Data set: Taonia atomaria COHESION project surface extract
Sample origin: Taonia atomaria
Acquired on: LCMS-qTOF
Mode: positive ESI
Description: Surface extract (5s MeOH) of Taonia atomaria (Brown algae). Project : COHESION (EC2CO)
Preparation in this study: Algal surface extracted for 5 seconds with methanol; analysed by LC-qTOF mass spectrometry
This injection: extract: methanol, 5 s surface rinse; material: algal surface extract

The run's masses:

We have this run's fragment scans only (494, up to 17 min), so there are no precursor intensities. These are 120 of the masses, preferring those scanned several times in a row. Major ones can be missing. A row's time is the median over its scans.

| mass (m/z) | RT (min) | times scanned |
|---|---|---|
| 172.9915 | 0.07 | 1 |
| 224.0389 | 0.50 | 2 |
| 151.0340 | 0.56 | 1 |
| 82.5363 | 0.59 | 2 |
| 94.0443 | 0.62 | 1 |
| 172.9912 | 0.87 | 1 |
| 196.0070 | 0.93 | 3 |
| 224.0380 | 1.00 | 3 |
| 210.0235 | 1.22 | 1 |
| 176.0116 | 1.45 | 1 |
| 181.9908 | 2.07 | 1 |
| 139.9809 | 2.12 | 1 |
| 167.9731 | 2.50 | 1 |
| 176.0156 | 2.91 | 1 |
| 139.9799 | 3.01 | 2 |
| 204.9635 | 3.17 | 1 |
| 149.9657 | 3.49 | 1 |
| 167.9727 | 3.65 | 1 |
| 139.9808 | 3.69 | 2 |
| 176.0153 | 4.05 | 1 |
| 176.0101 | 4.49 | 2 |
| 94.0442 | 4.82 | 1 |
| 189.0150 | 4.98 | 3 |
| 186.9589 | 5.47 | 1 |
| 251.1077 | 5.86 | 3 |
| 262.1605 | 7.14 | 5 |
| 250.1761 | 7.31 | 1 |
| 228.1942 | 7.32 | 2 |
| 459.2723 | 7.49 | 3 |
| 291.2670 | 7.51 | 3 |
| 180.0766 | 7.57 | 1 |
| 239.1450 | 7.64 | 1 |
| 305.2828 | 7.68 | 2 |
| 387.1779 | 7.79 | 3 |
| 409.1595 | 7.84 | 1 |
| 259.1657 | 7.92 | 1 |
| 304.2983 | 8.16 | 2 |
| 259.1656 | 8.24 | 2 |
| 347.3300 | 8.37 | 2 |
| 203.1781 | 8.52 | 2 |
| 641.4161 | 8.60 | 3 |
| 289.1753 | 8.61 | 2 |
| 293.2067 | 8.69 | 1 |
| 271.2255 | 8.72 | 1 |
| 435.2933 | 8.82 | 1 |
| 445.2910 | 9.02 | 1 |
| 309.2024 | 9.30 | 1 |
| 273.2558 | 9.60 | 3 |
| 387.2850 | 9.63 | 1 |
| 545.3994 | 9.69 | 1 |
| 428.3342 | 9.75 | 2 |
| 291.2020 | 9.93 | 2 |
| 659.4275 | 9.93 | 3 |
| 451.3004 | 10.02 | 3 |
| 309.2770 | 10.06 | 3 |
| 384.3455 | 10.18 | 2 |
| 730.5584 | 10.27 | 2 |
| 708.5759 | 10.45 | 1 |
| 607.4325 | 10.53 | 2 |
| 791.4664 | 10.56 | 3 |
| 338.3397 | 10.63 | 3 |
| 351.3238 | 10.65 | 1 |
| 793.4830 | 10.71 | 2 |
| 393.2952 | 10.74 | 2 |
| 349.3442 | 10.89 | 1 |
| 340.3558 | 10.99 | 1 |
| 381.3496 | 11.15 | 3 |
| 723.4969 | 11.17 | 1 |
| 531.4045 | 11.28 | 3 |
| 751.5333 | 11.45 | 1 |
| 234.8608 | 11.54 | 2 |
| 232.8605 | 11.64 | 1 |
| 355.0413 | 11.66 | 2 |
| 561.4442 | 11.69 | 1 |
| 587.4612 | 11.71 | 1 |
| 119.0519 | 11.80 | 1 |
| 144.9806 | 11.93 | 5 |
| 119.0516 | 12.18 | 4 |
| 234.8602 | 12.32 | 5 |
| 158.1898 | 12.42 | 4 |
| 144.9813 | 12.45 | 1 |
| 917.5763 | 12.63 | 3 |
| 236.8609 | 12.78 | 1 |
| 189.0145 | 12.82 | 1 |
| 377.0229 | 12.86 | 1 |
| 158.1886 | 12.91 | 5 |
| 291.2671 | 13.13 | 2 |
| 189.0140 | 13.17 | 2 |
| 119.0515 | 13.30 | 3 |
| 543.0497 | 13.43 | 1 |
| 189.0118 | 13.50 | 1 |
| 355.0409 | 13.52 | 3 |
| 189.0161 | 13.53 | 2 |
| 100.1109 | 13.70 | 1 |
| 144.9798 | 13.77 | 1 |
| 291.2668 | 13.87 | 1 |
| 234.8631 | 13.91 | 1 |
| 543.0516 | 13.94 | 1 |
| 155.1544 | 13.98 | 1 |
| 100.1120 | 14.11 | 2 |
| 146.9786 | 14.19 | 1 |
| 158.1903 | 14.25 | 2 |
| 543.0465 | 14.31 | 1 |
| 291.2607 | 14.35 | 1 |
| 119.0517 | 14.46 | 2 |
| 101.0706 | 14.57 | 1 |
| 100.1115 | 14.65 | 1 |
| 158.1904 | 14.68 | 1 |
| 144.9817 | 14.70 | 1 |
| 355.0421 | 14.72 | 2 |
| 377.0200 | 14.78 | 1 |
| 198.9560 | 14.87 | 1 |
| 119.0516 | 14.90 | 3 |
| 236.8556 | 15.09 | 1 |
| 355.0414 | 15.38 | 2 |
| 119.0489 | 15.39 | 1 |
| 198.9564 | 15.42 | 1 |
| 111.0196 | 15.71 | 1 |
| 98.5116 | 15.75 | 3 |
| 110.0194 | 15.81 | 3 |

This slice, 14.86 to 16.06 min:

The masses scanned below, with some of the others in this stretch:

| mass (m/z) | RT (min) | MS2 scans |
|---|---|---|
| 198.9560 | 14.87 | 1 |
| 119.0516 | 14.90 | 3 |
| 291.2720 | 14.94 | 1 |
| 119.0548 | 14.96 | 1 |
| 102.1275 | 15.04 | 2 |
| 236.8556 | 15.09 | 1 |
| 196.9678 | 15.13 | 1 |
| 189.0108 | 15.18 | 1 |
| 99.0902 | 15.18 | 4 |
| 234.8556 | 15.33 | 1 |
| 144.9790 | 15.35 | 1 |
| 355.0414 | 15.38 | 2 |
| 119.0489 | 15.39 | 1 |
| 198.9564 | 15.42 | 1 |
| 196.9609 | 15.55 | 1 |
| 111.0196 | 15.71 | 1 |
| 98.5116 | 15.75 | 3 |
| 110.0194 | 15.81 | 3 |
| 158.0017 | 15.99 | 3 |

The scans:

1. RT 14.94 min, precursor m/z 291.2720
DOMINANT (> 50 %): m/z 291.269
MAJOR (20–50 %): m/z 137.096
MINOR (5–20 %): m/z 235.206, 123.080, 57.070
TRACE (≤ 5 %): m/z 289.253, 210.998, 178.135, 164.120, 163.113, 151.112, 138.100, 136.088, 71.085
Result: Small ions: 71.085 C5H11+, 57.070 C4H9+.

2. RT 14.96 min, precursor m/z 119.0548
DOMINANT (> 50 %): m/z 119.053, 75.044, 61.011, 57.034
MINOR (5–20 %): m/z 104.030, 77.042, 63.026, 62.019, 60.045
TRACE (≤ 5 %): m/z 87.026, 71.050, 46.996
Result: Unknown.

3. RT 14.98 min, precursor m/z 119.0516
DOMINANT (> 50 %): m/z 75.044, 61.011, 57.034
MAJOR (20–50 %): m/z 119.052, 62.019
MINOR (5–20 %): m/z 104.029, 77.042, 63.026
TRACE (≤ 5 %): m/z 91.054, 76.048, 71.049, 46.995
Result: The ion is C5H11OS+. Class: Organooxygen compounds.
Peak formulas, by exact mass: 119.052 = C5H11OS+ precursor; 77.042 = C3H9S+ loss of C2H2O; 63.026 = C2H7S+ loss of C3H4O; 61.011 = C2H5S+ loss of C3H6O; 57.034 = C3H5O+ loss of C2H6S; 46.995 = CH3S+ loss of C4H8O

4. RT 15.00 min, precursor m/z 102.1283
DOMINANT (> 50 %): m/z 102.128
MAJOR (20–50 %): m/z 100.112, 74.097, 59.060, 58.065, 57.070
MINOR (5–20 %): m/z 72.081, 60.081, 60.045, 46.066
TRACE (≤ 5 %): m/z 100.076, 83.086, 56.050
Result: Ion C6H16N+, likely [M+H]+ of C6H15N; structure open. Class: Organonitrogen compounds.
Structure candidates for C6H15N [M+H]+, most likely first: N,N-dimethylbutylamine, CCCCN(C)C: 0.39; Triethylamine, CCN(CC)CC: 0.24; not listed: 0.37
Peak formulas, by exact mass: 102.128 = C6H16N+ precursor; 74.097 = C4H12N+ loss of C2H4; 72.081 = C4H10N+ loss of C2H6; 60.081 = C3H10N+ loss of C3H6; 58.065 = C3H8N+ loss of C3H8; 57.070 = C4H9+ loss of C2H7N; 46.066 = C2H8N+ loss of C4H8

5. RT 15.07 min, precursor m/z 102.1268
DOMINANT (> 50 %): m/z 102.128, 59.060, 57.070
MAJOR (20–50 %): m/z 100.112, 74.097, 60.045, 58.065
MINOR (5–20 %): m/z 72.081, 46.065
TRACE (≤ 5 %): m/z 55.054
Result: Ion C6H16N+, likely [M+H]+ of C6H15N; structure open. Class: Organonitrogen compounds.
Structure candidates for C6H15N [M+H]+, most likely first: N,N-dimethylbutylamine, CCCCN(C)C: 0.36; Triethylamine, CCN(CC)CC: 0.11; hexylamine, CCCCCCN: 0.04; not listed: 0.49
Peak formulas, by exact mass: 102.128 = C6H16N+ precursor; 74.097 = C4H12N+ loss of C2H4; 72.081 = C4H10N+ loss of C2H6; 58.065 = C3H8N+ loss of C3H8; 57.070 = C4H9+ loss of C2H7N; 55.054 = C4H7+; 46.065 = C2H8N+ loss of C4H8

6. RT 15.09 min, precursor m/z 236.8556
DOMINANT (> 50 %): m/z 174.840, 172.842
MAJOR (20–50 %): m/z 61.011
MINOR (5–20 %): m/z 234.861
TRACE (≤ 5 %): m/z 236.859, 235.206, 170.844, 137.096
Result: Likely inorganic or metal-containing ion.

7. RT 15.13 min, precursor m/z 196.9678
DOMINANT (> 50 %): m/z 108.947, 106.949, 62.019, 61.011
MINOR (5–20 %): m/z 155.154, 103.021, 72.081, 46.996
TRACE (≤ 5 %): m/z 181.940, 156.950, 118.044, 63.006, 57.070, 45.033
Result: No confident match or formula.

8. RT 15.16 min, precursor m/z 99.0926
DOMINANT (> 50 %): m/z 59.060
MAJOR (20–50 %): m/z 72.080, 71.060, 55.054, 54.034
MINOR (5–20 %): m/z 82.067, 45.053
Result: Ion C5H11N2+, likely [M+H]+ of C5H10N2; structure open.
Peak formulas, by exact mass: 72.080 = C4H10N+ loss of HCN; 71.060 = C3H7N2+ loss of C2H4; 59.060 = C2H7N2+ loss of C3H4; 55.054 = C4H7+ loss of CH4N2; 54.034 = C3H4N+ loss of C2H7N

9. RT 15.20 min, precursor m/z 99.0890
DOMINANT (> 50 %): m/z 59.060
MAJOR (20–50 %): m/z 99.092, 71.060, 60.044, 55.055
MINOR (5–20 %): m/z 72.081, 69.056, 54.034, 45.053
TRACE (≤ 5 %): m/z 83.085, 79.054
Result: No annotation.

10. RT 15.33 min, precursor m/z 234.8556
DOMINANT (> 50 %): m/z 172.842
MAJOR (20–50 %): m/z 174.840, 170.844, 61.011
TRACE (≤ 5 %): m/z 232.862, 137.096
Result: Likely inorganic or metal-containing ion.

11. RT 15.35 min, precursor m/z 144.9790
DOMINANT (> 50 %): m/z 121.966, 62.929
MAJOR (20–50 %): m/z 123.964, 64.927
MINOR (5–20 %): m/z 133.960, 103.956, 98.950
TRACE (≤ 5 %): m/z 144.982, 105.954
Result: Likely inorganic or metal-containing ion.

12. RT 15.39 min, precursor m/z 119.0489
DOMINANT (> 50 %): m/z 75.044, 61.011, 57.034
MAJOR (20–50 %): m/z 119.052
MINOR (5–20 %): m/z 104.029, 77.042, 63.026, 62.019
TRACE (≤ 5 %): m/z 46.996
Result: Ion C5H11OS+, likely [M+H]+ of C5H10OS; structure open.
Peak formulas, by exact mass: 119.052 = C5H11OS+ precursor; 77.042 = C3H9S+ loss of C2H2O; 63.026 = C2H7S+ loss of C3H4O; 61.011 = C2H5S+ loss of C3H6O; 57.034 = C3H5O+ loss of C2H6S

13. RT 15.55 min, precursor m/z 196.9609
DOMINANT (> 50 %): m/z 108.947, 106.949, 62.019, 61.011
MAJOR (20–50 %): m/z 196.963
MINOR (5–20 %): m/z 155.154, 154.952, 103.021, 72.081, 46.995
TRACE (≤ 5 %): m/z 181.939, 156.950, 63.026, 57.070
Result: Ion formula probably C5H10BrOS+.
Structure candidates for C5H10BrOS [M]+, most likely first: C[S+](C)CC(=O)CBr (in silico): 0.05; CC(Br)C(=O)[S+](C)C (in silico): 0.04; CC(=O)C(Br)[S+](C)C (in silico): 0.03; not listed: 0.88
Peak formulas, by exact mass: 196.963 = C5H10BrOS+ precursor; 154.952 = C3H8BrS+ loss of C2H2O; 106.949 = C2H4Br+ loss of C3H6OS; 103.021 = C4H7OS+ loss of CH3Br; 61.011 = C2H5S+; 46.995 = CH3S+

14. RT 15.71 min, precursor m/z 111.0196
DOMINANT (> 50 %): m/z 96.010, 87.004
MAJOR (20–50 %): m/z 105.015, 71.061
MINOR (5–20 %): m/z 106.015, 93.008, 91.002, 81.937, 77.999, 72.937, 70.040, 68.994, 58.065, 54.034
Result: No confident match or formula.

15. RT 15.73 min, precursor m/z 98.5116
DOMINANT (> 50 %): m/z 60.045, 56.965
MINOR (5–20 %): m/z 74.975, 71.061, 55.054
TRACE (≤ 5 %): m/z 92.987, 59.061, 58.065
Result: No confident match or formula.

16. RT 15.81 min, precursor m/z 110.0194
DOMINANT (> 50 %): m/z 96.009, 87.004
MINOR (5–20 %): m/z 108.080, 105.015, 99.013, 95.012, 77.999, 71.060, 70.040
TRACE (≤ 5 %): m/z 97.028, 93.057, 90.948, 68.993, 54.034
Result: Likely inorganic or metal-containing ion. A better scan would help confirm this.

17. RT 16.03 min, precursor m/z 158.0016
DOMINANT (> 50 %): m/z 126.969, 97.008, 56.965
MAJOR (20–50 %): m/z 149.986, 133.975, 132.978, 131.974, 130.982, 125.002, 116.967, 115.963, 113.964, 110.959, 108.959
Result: Likely inorganic or metal-containing ion.

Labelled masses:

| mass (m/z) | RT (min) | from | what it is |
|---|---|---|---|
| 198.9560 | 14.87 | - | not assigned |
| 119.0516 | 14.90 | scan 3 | C5H11OS+ |
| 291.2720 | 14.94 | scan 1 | not assigned |
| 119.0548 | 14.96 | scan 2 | not assigned |
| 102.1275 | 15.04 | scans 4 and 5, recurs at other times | probably C6H15N [M+H]+ (perhaps background, or a peak's tail) |
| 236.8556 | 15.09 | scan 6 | probably an inorganic or metal-containing ion |
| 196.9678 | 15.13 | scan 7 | not assigned |
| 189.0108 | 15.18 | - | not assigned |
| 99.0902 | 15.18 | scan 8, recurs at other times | probably C5H10N2 [M+H]+ (perhaps background, or a peak's tail) |
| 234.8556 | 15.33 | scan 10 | probably an inorganic or metal-containing ion |
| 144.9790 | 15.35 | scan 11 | probably an inorganic or metal-containing ion |
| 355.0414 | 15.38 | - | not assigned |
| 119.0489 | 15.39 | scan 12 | probably C5H10OS [M+H]+ |
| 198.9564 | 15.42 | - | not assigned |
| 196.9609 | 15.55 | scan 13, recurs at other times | tentatively C5H10BrOS+ (perhaps background, or a peak's tail) |
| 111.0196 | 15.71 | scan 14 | not assigned |
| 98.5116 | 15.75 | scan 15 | not assigned |
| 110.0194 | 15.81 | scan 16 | probably an inorganic or metal-containing ion |
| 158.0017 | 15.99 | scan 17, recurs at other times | probably an inorganic or metal-containing ion (perhaps background, or a peak's tail) |